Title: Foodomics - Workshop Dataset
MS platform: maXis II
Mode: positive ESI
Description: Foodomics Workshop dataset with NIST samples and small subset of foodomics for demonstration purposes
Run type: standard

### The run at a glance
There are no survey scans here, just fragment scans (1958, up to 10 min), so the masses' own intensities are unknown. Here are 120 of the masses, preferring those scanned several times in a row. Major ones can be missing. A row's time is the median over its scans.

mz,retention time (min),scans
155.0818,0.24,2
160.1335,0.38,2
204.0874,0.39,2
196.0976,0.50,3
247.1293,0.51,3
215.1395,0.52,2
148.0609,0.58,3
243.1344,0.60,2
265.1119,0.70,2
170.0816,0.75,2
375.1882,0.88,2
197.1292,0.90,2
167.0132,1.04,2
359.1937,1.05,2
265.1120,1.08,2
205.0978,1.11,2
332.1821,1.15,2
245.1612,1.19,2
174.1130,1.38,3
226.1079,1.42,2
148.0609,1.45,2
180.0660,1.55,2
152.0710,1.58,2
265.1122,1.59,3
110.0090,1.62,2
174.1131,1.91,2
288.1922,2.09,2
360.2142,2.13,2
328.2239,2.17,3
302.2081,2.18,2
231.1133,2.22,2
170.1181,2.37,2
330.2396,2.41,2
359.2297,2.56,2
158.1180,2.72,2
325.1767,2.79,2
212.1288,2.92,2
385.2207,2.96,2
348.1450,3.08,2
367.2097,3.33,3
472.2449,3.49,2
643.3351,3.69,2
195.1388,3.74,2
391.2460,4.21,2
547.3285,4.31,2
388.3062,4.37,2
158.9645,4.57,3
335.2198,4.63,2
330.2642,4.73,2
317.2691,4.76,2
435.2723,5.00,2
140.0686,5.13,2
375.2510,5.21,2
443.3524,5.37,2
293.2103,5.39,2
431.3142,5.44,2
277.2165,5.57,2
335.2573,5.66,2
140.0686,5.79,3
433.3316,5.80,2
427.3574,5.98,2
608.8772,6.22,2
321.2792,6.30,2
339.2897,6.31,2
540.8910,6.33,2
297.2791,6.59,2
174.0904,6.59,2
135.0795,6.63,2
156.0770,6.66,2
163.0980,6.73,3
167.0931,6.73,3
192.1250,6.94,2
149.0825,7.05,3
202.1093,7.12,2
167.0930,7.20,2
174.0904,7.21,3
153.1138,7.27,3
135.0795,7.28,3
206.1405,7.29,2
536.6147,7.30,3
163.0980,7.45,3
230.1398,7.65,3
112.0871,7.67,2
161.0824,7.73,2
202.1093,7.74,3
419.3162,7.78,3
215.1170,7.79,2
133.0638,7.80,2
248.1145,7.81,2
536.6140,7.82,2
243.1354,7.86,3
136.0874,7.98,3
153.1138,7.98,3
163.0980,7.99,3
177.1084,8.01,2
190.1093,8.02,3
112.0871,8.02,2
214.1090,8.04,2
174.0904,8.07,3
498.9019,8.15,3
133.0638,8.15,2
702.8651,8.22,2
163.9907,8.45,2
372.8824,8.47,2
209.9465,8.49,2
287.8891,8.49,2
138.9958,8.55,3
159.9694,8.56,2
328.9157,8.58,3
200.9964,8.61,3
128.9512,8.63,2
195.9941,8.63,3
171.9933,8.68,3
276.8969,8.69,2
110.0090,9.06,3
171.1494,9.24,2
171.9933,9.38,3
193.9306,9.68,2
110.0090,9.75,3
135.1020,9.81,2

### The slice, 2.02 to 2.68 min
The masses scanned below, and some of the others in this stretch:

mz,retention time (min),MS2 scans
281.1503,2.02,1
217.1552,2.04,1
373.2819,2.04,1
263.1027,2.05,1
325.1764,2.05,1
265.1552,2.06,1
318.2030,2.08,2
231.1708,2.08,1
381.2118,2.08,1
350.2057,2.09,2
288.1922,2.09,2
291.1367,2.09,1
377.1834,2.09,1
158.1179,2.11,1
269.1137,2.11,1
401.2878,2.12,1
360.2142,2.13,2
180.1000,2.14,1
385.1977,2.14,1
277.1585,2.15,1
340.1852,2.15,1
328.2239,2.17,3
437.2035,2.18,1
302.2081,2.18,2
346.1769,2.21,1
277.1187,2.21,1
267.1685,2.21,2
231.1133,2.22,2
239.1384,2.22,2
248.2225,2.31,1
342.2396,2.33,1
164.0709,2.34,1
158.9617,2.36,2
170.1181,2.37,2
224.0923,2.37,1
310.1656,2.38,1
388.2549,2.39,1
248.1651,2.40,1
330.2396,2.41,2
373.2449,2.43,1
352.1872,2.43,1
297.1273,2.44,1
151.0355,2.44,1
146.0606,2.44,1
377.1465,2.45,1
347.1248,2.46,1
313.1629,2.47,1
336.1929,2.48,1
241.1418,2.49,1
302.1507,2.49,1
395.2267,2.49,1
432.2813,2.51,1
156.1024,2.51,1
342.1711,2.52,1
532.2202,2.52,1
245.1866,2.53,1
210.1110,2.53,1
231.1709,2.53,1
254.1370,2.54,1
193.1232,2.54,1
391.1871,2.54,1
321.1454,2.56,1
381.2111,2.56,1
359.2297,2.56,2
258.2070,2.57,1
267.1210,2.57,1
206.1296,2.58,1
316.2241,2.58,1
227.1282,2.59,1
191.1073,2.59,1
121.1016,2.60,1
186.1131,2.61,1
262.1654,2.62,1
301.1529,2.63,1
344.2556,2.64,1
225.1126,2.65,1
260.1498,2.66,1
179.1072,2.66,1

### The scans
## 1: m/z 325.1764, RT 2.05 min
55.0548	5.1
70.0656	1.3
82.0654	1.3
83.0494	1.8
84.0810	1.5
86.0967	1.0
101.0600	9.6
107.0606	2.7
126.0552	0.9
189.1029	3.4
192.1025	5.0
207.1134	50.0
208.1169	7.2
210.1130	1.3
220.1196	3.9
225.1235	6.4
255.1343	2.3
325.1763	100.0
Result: Best ion formula, uncertain: C16H25N2O5+. The call may need more than this one scan.
Fragment ions: m/z 55.0548 C4H7+ | m/z 101.0600 C5H9O2+ | m/z 107.0606 C6H7N2+ | m/z 189.1029 C11H13N2O+ | m/z 192.1025 C11H14NO2+ | m/z 207.1134 C11H15N2O2+ | m/z 225.1235 C11H17N2O3+ | m/z 255.1343 C12H19N2O4+ | m/z 325.1763 precursor

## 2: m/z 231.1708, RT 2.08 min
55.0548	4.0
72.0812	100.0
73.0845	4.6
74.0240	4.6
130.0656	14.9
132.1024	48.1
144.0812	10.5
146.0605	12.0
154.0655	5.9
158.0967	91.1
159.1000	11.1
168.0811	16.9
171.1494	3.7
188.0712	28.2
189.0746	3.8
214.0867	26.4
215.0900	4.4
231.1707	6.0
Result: Ion C11H23N2O3+, likely [M+H]+ of C11H22N2O3; structure open. Much of the strong signal is not assigned to this ion.

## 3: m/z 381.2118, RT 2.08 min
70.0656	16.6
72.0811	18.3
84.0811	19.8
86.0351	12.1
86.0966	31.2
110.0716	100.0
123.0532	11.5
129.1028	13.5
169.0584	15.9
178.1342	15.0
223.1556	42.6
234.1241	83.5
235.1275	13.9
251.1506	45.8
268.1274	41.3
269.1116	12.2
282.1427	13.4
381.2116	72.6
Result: [M+Na]+ of C16H30N4O5; a weak lead is Gln-Val-Leu, CC(C)CC(NC(=O)C(NC(=O)C(N)CCC(N)=O)C(C)C)C(=O)O or something close to it. Another ion of the same compound would help confirm this.
Fragment ions: m/z 70.0656 C4H8N+ | m/z 72.0811 C4H10N+ | m/z 84.0811 C5H10N+ | m/z 86.0966 C5H12N+ | m/z 110.0716 C5H8N3+ | m/z 123.0532 C4H8N2NaO+ | m/z 129.1028 C6H13N2O+ | m/z 169.0584 C5H10N2NaO3+ | m/z 178.1342 C10H16N3+ | m/z 223.1556 C11H19N4O+ | m/z 251.1506 C12H19N4O2+ | m/z 268.1274 C10H19N3NaO4+ | m/z 269.1116 C10H18N2NaO5+ | m/z 282.1427 C11H21N3NaO4+ | m/z 381.2116 precursor

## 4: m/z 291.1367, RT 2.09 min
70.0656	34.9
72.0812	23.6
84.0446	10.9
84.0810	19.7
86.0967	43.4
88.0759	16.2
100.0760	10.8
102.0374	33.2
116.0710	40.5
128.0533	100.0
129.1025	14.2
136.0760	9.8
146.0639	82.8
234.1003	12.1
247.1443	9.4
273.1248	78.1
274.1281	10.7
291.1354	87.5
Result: Low-mass fragments fit 129.1025 C6H13N2O+, 116.0710 C5H10NO2+, 100.0760 C5H10NO+, 88.0759 C4H10NO+, 86.0967 C5H12N+, 84.0810 C5H10N+, 84.0446 C4H6NO+, 72.0812 C4H10N+, 70.0656 C4H8N+. No confident formula. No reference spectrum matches.

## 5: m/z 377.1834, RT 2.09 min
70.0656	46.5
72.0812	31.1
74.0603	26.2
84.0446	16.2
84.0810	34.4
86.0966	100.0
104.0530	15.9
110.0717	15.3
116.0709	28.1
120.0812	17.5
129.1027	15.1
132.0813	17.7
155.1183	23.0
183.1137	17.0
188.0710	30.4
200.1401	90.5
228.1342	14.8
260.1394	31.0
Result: Low-mass fragments fit 155.1183 C8H15N2O+, 132.0813 C9H10N+, 129.1027 C6H13N2O+, 120.0812 C8H10N+, 116.0709 C5H10NO2+, 110.0717 C5H8N3+, 86.0966 C5H12N+, 84.0810 C5H10N+, 84.0446 C4H6NO+, 74.0603 C3H8NO+, 72.0812 C4H10N+, 70.0656 C4H8N+. Candidate ion formulas, none certain: C18H25N4O5+, score 0.09. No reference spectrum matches.

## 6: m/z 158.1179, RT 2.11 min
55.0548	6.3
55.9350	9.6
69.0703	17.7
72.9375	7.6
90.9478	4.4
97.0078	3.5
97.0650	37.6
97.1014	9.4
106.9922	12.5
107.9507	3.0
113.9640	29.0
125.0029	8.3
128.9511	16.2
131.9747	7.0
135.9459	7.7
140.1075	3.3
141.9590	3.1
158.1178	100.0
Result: Composition C8H16NO2+; not identified further.

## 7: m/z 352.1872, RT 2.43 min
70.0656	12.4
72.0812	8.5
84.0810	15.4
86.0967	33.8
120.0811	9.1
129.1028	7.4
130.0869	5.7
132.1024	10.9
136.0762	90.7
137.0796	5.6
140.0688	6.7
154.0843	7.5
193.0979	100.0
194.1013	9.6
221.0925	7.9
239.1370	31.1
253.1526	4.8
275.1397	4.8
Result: Ion C17H26N3O5+, likely [M+H]+ of C17H25N3O5; structure open.
Candidates for C17H25N3O5 [M+H]+, with the chance of each: Gly-Tyr-Leu, CC(C)CC(NC(=O)C(Cc1ccc(O)cc1)NC(=O)CN)C(=O)O: 23% | Gly-Tyr-Ile, CCC(C)C(NC(=O)C(Cc1ccc(O)cc1)NC(=O)CN)C(=O)O: 17% | not listed: 60%
Fragment ions: m/z 70.0656 C4H8N+ | m/z 72.0812 C4H10N+ | m/z 84.0810 C5H10N+ | m/z 86.0967 C5H12N+ | m/z 120.0811 C8H10N+ | m/z 129.1028 C6H13N2O+ | m/z 130.0869 C6H12NO2+ | m/z 132.1024 C6H14NO2+ | m/z 136.0762 C8H10NO+ | m/z 193.0979 C10H13N2O2+ | m/z 221.0925 C11H13N2O3+ | m/z 275.1397 C15H19N2O3+

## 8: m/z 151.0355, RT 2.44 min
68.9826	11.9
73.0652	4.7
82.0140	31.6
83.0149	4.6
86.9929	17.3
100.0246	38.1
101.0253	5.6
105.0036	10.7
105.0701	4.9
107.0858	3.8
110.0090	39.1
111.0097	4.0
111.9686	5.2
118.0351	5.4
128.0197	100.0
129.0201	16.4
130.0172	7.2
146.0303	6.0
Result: Reads as magnesium adduct ion (MgC5H7N2O2+).

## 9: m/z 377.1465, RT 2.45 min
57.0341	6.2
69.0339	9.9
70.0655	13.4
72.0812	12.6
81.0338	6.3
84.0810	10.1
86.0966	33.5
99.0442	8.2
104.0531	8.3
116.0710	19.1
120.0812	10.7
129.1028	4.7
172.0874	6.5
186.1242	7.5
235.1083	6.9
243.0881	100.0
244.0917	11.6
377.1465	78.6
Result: Likely Riboflavin, Cc1cc2nc3c(=O)[nH]c(=O)nc-3n(CC(O)C(O)C(O)CO)c2cc1C (C17H20N4O6, [M+H]+).
Candidates for C17H20N4O6 [M+H]+, with the chance of each: Riboflavin, Cc1cc2nc3c(=O)[nH]c(=O)nc-3n(CC(O)C(O)C(O)CO)c2cc1C: 72% | Cc1cc2nc3[nH]c(=O)n(CC(O)C(O)C(O)CO)c(=O)c3nc2cc1C: 10% | Cc1cc2nc(-c3nnco3)c(=O)n(CC(O)C(O)C(O)CO)c2cc1C: 7% | Cc1cccc2c1nc1c(=O)n(C)c(=O)nc-1n2CC(O)C(O)C(O)CO: 4% | not listed: 7%
Fragment ions: m/z 57.0341 C3H5O+ | m/z 69.0339 C4H5O+ | m/z 70.0655 C4H8N+ | m/z 72.0812 C4H10N+ | m/z 81.0338 C5H5O+ | m/z 84.0810 C5H10N+ | m/z 86.0966 C5H12N+ | m/z 99.0442 C5H7O2+ | m/z 116.0710 C5H10NO2+ | m/z 120.0812 C8H10N+ | m/z 129.1028 C6H13N2O+ | m/z 172.0874 C10H10N3+ | m/z 186.1242 C8H16N3O2+ | m/z 235.1083 C12H15N2O3+ | m/z 243.0881 C12H11N4O2+ (*n1c2nc(=O)[nH]c(=O)c-2nc2cc(C)c(C)cc21) | m/z 377.1465 precursor

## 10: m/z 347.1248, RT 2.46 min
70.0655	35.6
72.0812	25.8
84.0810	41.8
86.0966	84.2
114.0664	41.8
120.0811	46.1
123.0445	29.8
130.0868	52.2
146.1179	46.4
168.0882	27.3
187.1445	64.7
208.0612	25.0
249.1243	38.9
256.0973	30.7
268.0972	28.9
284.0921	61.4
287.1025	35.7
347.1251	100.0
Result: Candidate ion formulas, none certain: C17H19N2O6+, score 0.86. The first would be C17H18N2O6 as [M+H]+. If C17H19N2O6+: fragments: 287.1025 C15H15N2O4+, 284.0921 C16H14NO4+, 268.0972 C16H14NO3+, 256.0973 C15H14NO3+, 249.1243 C13H17N2O3+, 208.0612 C10H10NO4+, 130.0868 C6H12NO2+, 123.0445 C7H7O2+, 120.0811 C8H10N+, 86.0966 C5H12N+, 84.0810 C5H10N+, 72.0812 C4H10N+, 70.0655 C4H8N+. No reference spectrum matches.

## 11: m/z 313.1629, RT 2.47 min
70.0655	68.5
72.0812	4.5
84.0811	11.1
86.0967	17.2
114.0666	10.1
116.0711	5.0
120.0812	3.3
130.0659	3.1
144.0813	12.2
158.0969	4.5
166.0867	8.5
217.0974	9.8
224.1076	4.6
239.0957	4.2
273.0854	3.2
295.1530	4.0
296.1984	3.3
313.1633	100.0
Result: Low-mass fragments fit 158.0969 C11H12N+, 144.0813 C10H10N+, 116.0711 C5H10NO2+, 114.0666 C4H8N3O+, 86.0967 C5H12N+, 84.0811 C5H10N+, 72.0812 C4H10N+, 70.0655 C4H8N+. No confident formula. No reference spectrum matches.

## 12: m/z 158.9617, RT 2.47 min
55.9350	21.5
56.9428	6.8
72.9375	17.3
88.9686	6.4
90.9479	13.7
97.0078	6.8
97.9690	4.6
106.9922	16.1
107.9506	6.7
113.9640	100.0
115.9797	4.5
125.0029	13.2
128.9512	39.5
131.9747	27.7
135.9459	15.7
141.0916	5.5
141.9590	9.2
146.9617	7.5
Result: Likely salt cluster ion.

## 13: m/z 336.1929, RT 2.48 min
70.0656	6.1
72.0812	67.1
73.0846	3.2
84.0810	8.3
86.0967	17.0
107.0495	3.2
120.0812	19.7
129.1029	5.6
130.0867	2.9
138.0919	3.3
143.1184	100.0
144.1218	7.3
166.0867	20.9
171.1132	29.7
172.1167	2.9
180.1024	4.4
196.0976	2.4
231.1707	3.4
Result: [M+H]+ of C17H25N3O4; a weak lead is Ala-Val-Phe, CC(N)C(=O)NC(C(=O)NC(Cc1ccccc1)C(=O)O)C(C)C or something close to it. Class: Polypeptides.
Candidates for C17H25N3O4 [M+H]+, with the chance of each: Ala-Val-Phe, CC(N)C(=O)NC(C(=O)NC(Cc1ccccc1)C(=O)O)C(C)C: 25% | Val-Ala-Phe, CC(NC(=O)C(N)C(C)C)C(=O)NC(Cc1ccccc1)C(=O)O: 7% | not listed: 68%
Fragment ions: m/z 70.0656 C4H8N+ | m/z 72.0812 C4H10N+ | m/z 84.0810 C5H10N+ | m/z 86.0967 C5H12N+ | m/z 120.0812 C8H10N+ | m/z 129.1029 C6H13N2O+ | m/z 143.1184 C7H15N2O+ | m/z 166.0867 C9H12NO2+ | m/z 171.1132 C8H15N2O2+ | m/z 180.1024 C10H14NO2+

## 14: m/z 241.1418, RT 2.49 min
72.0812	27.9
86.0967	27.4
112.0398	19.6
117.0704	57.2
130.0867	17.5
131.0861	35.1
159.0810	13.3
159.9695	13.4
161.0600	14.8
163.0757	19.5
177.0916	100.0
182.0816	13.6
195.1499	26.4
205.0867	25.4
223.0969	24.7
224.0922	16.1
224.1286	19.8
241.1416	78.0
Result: Low-mass fragments fit 86.0967 C5H12N+, 72.0812 C4H10N+. No confident formula. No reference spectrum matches.

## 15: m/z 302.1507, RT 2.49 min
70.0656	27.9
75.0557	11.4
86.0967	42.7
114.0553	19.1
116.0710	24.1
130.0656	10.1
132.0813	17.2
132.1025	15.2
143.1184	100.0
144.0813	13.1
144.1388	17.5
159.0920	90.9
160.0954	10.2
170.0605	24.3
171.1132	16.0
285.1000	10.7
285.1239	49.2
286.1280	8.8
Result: Likely trp-pro, NC(Cc1c[nH]c2ccccc12)C(=O)N1CCCC1C(=O)O or a close isomer (C16H19N3O3, [M+H]+). Class: Carboxylic acids and derivatives.
Fragment ions: m/z 70.0656 C4H8N+ | m/z 75.0557 C2H7N2O+ | m/z 86.0967 C5H12N+ | m/z 114.0553 C5H8NO2+ | m/z 116.0710 C5H10NO2+ | m/z 130.0656 C9H8N+ | m/z 132.0813 C9H10N+ | m/z 132.1025 C6H14NO2+ | m/z 143.1184 C7H15N2O+ | m/z 144.0813 C10H10N+ | m/z 159.0920 C10H11N2+ | m/z 170.0605 C11H8NO+ | m/z 171.1132 C8H15N2O2+ | m/z 285.1239 C16H17N2O3+

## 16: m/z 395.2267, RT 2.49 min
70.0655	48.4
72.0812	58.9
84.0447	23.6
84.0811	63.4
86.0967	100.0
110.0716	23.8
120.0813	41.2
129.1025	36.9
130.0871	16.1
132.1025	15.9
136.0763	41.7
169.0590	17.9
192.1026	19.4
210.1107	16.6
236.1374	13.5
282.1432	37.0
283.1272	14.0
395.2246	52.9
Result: Low-mass fragments fit 136.0763 C8H10NO+, 132.1025 C6H14NO2+, 130.0871 C6H12NO2+, 129.1025 C6H13N2O+, 120.0813 C8H10N+, 110.0716 C5H8N3+, 86.0967 C5H12N+, 84.0811 C5H10N+, 84.0447 C4H6NO+, 72.0812 C4H10N+, 70.0655 C4H8N+. No confident formula. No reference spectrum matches.

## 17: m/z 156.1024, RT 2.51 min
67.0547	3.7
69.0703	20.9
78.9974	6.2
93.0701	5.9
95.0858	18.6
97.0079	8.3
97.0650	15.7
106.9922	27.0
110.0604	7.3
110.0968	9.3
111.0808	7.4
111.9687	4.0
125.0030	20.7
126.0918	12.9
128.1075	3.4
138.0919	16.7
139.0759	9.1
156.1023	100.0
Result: Ion C8H14NO2+, likely [M+H]+ of C8H13NO2; structure open.
Fragment ions: m/z 67.0547 C5H7+ | m/z 69.0703 C5H9+ | m/z 93.0701 C7H9+ | m/z 95.0858 C7H11+ | m/z 97.0650 C6H9O+ | m/z 110.0604 C6H8NO+ | m/z 110.0968 C7H12N+ | m/z 111.0808 C7H11O+ | m/z 126.0918 C7H12NO+ | m/z 128.1075 C7H14NO+ | m/z 138.0919 C8H12NO+ | m/z 139.0759 C8H11O2+ | m/z 156.1023 precursor

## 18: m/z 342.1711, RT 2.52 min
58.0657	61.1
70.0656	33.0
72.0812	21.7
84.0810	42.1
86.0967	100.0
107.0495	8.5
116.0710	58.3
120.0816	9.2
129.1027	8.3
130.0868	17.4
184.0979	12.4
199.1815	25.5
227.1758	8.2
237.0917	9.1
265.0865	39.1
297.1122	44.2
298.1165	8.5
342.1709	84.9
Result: Ion C20H24NO4+, likely [M]+ of C20H24NO4; structure open.
Candidates, with the chance of each: Magnoflorine, COc1cc2c3c(c1[O-])-c1c(ccc(OC)c1O)CC3[N+](C)(C)CC2 as [M]+: 11% | COc1cc2c(cc1O)CC1c3c(cc(O)c(OC)c3-2)CC[N+]1(C)C as [M]+: 7% | CCN1CCc2cc(OC)c(O)c3c2C1Cc1cc(O)c(OC)cc1-3 as [M+H]+: 6% | COc1ccc2c(c1O)-c1c(OC)c(O)cc3c1C(C2)[N+](C)(C)CC3 as [M]+: 5% | COc1cc2c3c(c1O)-c1c(ccc(O)c1OC)CC3[N+](C)(C)CC2 as [M]+: 4% | not listed: 67%
Fragment ions: m/z 58.0657 C3H8N+ | m/z 70.0656 C4H8N+ | m/z 72.0812 C4H10N+ | m/z 84.0810 C5H10N+ | m/z 86.0967 C5H12N+ | m/z 107.0495 C7H7O+ | m/z 116.0710 C5H10NO2+ | m/z 120.0816 C8H10N+ | m/z 130.0868 C6H12NO2+ | m/z 184.0979 C9H14NO3+ | m/z 237.0917 C16H13O2+ | m/z 265.0865 C17H13O3+ | m/z 297.1122 C18H17O4+ | m/z 342.1709 precursor

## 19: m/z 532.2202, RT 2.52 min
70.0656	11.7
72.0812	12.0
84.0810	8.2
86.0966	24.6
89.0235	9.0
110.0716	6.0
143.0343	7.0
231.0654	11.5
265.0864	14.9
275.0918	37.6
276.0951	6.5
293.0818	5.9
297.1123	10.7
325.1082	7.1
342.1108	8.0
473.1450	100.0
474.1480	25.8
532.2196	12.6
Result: Low-mass fragments fit 143.0343 C6H7O4+, 110.0716 C5H8N3+, 89.0235 C3H5O3+, 86.0966 C5H12N+, 84.0810 C5H10N+, 72.0812 C4H10N+, 70.0656 C4H8N+. Candidate ion formulas, none certain: C27H34NO10+, score 0.17. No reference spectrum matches.

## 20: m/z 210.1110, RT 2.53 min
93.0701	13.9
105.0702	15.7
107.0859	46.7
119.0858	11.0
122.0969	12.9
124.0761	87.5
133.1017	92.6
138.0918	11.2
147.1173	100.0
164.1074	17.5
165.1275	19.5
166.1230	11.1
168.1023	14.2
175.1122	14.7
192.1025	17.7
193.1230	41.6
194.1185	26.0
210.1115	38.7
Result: Composition C9H17NNaO3+; not identified further. Another ion of the same compound would help confirm this.

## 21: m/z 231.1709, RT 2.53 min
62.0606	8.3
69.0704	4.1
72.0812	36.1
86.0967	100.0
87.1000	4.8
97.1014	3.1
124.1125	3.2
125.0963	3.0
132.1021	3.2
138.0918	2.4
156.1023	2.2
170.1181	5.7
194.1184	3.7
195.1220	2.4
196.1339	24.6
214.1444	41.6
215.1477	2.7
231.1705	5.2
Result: Ion C11H23N2O3+, likely [M+H]+ of C11H22N2O3; structure open. Class: Carboxylic acids and derivatives.
Candidates for C11H22N2O3 [M+H]+, with the chance of each: Valylleucine, CC(C)CC(NC(=O)C(N)C(C)C)C(=O)O: 17% | ValylIsoleucine, CCC(C)C(NC(=O)C(N)C(C)C)C(=O)O: 11% | not listed: 72%
Fragment ions: m/z 62.0606 C2H8NO+ | m/z 69.0704 C5H9+ | m/z 72.0812 C4H10N+ | m/z 86.0967 C5H12N+ | m/z 170.1181 C9H16NO2+ | m/z 196.1339 C11H18NO2+ | m/z 214.1444 C11H20NO3+ | m/z 231.1705 precursor

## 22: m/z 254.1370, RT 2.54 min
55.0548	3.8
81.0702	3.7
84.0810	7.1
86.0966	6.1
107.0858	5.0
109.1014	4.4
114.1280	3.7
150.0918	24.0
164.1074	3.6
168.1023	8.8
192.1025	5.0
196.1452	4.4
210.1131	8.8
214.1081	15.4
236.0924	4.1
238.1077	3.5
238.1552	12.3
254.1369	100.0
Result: Low-mass fragments fit 114.1280 C7H16N+, 109.1014 C8H13+, 107.0858 C8H11+, 86.0966 C5H12N+, 84.0810 C5H10N+, 81.0702 C6H9+, 55.0548 C4H7+. No confident formula. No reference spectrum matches.

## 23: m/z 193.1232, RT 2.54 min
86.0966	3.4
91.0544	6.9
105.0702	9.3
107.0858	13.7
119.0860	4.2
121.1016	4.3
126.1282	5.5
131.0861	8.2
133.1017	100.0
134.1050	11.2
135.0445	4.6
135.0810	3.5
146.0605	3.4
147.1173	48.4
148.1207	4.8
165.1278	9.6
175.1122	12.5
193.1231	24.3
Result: Likely Jasmonic acid, CCC=CCC1C(=O)CCC1CC(=O)O (C12H18O3, [M+H-H2O]+).
Candidates for C12H18O3 [M+H-H2O]+, with the chance of each: Jasmonic acid, CCC=CCC1C(=O)CCC1CC(=O)O: 75% | not listed: 25%
Fragment ions: m/z 91.0544 C7H7+ | m/z 105.0702 C8H9+ | m/z 107.0858 C8H11+ | m/z 119.0860 C9H11+ | m/z 121.1016 C9H13+ | m/z 131.0861 C10H11+ | m/z 133.1017 C10H13+ | m/z 135.0445 C8H7O2+ | m/z 147.1173 C11H15+ | m/z 165.1278 C11H17O+ | m/z 175.1122 C12H15O+ | m/z 193.1231 precursor

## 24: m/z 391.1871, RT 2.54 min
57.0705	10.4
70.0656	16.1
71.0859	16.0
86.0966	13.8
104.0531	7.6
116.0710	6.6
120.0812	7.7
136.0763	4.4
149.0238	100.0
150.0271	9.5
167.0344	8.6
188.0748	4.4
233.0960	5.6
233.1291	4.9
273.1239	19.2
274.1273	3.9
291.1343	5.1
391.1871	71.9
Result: Candidate ion formulas, none certain: C20H27N2O6+, score 0.65. If C20H27N2O6+: fragment formulas: 291.1343 C15H19N2O4+, 273.1239 C15H17N2O3+, 233.1291 C13H17N2O2+, 233.0960 C17H13O+, 167.0344 C8H7O4+, 149.0238 C8H5O3+, 136.0763 C8H10NO+, 120.0812 C8H10N+, 116.0710 C5H10NO2+, 86.0966 C5H12N+, 71.0859 C5H11+, 70.0656 C4H8N+, 57.0705 C4H9+. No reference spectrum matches.

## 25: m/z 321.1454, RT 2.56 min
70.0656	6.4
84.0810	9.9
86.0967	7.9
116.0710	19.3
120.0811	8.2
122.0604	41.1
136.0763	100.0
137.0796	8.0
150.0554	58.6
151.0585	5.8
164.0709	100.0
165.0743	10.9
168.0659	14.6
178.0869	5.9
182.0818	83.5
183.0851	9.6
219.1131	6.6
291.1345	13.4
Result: Best ion formula, uncertain: C16H21N2O5+. The call may need more than this one scan.
Fragment ions: m/z 70.0656 C4H8N+ | m/z 84.0810 C5H10N+ | m/z 86.0967 C5H12N+ | m/z 116.0710 C5H10NO2+ | m/z 120.0811 C8H10N+ | m/z 122.0604 C7H8NO+ | m/z 136.0763 C8H10NO+ | m/z 150.0554 C8H8NO2+ | m/z 164.0709 C9H10NO2+ | m/z 168.0659 C8H10NO3+ | m/z 178.0869 C10H12NO2+ | m/z 182.0818 C9H12NO3+ | m/z 219.1131 C12H15N2O2+ | m/z 291.1345 C15H19N2O4+

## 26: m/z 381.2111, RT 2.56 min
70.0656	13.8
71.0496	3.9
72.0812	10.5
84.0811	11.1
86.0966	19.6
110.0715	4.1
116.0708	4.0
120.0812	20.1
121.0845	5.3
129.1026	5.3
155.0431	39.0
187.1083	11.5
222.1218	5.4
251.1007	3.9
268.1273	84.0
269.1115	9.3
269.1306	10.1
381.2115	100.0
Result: Ion C16H30N4NaO5+, likely [M+Na]+ of C16H30N4O5; structure open.
Fragment ions: m/z 70.0656 C4H8N+ | m/z 71.0496 C4H7O+ | m/z 72.0812 C4H10N+ | m/z 84.0811 C5H10N+ | m/z 86.0966 C5H12N+ | m/z 110.0715 C5H8N3+ | m/z 116.0708 C5H10NO2+ | m/z 120.0812 C8H10N+ | m/z 129.1026 C6H13N2O+ | m/z 155.0431 C4H8N2NaO3+ | m/z 187.1083 C8H15N2O3+ | m/z 222.1218 C9H17N3NaO2+ | m/z 251.1007 C10H16N2NaO4+ | m/z 268.1273 C10H19N3NaO4+ | m/z 269.1115 C10H18N2NaO5+ | m/z 381.2115 precursor

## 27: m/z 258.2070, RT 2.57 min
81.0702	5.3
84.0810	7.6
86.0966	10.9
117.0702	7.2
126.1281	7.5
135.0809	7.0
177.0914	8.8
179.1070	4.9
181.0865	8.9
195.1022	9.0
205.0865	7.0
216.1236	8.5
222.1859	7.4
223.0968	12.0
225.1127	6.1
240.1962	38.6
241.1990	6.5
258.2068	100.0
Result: Best ion formula, uncertain: C14H28NO3+.
Fragment ions: m/z 81.0702 C6H9+ | m/z 84.0810 C5H10N+ | m/z 86.0966 C5H12N+ | m/z 117.0702 C9H9+ | m/z 126.1281 C8H16N+ | m/z 135.0809 C9H11O+ | m/z 222.1859 C14H24NO+ | m/z 240.1962 C14H26NO2+ | m/z 258.2068 precursor

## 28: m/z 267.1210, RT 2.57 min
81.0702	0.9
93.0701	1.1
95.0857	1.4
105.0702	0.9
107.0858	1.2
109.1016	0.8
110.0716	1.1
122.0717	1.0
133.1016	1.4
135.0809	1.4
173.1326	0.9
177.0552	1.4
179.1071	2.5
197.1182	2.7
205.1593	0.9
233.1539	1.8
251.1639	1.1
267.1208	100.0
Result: Low-mass fragments fit 122.0717 C6H8N3+, 110.0716 C5H8N3+, 109.1016 C8H13+, 107.0858 C8H11+, 105.0702 C8H9+, 95.0857 C7H11+, 93.0701 C7H9+, 81.0702 C6H9+. No confident formula. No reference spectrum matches.

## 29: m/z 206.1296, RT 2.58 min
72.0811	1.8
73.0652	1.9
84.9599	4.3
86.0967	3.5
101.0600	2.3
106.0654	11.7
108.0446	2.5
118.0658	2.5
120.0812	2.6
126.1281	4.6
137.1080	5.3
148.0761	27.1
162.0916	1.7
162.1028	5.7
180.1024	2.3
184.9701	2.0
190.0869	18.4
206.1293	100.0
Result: Low-mass fragments fit 162.1028 C9H12N3+, 137.1080 C8H13N2+, 126.1281 C8H16N+, 120.0812 C8H10N+, 118.0658 C8H8N+, 108.0446 C6H6NO+, 106.0654 C7H8N+, 86.0967 C5H12N+, 73.0652 C4H9O+, 72.0811 C4H10N+. No confident formula. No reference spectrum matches.

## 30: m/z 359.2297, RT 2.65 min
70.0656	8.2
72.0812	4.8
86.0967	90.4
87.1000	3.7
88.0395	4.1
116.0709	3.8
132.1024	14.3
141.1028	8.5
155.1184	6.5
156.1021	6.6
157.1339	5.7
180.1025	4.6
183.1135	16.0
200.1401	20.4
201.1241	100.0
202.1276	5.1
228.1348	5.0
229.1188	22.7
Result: Appears at about the same time as scan 26, and together they fit one molecule, C16H30N4O5, as [M+Na]+ there and [M+H]+ here. [M+H]+ of C16H30N4O5; a weak lead is Asn-Ile-Leu, CCC(C)C(NC(=O)C(N)CC(N)=O)C(=O)NC(CC(C)C)C(=O)O or something close to it. Class: Polypeptides.
Fragment ions: m/z 70.0656 C4H8N+ | m/z 72.0812 C4H10N+ | m/z 86.0967 C5H12N+ | m/z 88.0395 C3H6NO2+ | m/z 132.1024 C6H14NO2+ | m/z 141.1028 C7H13N2O+ | m/z 155.1184 C8H15N2O+ | m/z 156.1021 C8H14NO2+ | m/z 157.1339 C8H17N2O+ | m/z 180.1025 C10H14NO2+ | m/z 183.1135 C9H15N2O2+ | m/z 200.1401 C9H18N3O2+ | m/z 201.1241 C9H17N2O3+ | m/z 228.1348 C10H18N3O3+ | m/z 229.1188 C10H17N2O4+

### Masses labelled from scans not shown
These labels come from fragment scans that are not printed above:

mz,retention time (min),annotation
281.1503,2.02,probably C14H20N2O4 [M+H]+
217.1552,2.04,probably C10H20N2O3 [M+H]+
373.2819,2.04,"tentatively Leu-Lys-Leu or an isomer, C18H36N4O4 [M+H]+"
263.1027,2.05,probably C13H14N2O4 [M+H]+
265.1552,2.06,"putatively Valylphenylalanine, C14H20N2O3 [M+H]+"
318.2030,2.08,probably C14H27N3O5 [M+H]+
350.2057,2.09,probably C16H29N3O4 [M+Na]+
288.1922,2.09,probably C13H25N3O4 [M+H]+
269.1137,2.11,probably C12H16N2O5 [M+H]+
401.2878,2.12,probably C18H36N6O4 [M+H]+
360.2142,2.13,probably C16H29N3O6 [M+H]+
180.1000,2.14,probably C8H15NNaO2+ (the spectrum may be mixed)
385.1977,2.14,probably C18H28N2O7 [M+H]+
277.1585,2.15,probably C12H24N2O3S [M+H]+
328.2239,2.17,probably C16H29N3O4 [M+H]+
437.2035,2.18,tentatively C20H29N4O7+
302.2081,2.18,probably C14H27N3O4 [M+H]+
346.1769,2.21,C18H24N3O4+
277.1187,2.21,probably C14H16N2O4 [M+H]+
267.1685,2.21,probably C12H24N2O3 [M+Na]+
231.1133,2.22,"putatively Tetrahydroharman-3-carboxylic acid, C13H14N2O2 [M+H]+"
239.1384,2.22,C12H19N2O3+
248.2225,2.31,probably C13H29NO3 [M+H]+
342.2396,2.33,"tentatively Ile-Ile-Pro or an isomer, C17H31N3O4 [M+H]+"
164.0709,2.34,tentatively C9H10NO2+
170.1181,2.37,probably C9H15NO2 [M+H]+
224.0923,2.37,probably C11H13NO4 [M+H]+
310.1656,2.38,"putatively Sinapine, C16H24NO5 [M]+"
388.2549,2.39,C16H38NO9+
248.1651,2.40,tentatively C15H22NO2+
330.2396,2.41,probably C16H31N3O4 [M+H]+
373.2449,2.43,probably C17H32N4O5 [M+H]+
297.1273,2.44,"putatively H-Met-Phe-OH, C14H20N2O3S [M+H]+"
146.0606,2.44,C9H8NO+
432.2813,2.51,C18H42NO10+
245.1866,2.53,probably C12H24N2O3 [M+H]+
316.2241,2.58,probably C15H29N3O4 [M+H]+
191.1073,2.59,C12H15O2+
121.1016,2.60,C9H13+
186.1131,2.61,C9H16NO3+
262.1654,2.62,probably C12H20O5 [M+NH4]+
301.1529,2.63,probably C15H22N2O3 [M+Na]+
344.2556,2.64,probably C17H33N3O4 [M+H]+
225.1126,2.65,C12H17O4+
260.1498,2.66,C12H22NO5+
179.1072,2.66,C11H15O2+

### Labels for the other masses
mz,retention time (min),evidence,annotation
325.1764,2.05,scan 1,tentatively C16H25N2O5+
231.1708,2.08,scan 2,probably C11H22N2O3 [M+H]+ (the spectrum may be mixed)
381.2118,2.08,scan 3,"tentatively Gln-Val-Leu or an isomer, C16H30N4O5 [M+Na]+"
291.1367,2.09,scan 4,unlabelled
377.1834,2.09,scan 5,unlabelled
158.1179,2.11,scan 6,probably C8H16NO2+
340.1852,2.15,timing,probably [M+Na]+ of the molecule that gives 318.2030 (C14H27N3O5)
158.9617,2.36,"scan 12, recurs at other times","probably a salt cluster ion (perhaps background, or a peak's tail)"
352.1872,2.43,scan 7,probably C17H25N3O5 [M+H]+
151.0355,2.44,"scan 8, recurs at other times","probably a magnesium adduct ion (perhaps background, or a peak's tail)"
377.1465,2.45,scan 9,"likely Riboflavin, C17H20N4O6 [M+H]+"
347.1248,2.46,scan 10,unlabelled
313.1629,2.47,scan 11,unlabelled
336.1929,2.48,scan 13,"tentatively Ala-Val-Phe or an isomer, C17H25N3O4 [M+H]+"
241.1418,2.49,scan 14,unlabelled
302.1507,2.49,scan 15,"likely trp-pro or an isomer, C16H19N3O3 [M+H]+"
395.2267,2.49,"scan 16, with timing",probably [M+Na]+ of the molecule that gives 373.2449 (C17H32N4O5)
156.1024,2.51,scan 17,probably C8H13NO2 [M+H]+
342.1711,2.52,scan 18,probably C20H24NO4 [M]+
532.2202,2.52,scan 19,unlabelled
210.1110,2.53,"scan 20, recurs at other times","probably C9H17NNaO3+ (perhaps background, or a peak's tail)"
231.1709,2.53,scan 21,probably C11H22N2O3 [M+H]+
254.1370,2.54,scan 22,unlabelled
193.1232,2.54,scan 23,"likely Jasmonic acid, C12H18O3 [M+H-H2O]+"
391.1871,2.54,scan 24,unlabelled
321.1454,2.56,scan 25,tentatively C16H21N2O5+
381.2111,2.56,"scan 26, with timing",probably [M+Na]+ of the molecule that gives 359.2297 (tentatively Asn-Ile-Leu or an isomer)
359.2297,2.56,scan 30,"tentatively Asn-Ile-Leu or an isomer, C16H30N4O5 [M+H]+"
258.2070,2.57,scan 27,tentatively C14H28NO3+
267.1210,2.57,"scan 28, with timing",probably [M+Na]+ of the molecule that gives 262.1654 (C12H20O5)
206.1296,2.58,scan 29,unlabelled
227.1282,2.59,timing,probably [M+H-H2O]+ of the molecule that gives 262.1654 (C12H20O5)

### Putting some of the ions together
- At 2.08 min, 2 masses probably come from one molecule, C14H27N3O5: 318.2030 [M+H]+ and 340.1852 [M+Na]+.
- At 2.43 min, 2 masses probably come from one molecule, C17H32N4O5: 373.2449 [M+H]+ and 395.2267 [M+Na]+.
- At 2.56 min, 2 masses probably come from one molecule, tentatively Asn-Ile-Leu or an isomer (C16H30N4O5): 359.2297 [M+H]+ and 381.2111 [M+Na]+.
- At 2.62 min, 3 masses probably come from one molecule, C12H20O5: 262.1654 [M+NH4]+, 267.1210 [M+Na]+ and 227.1282 [M+H-H2O]+.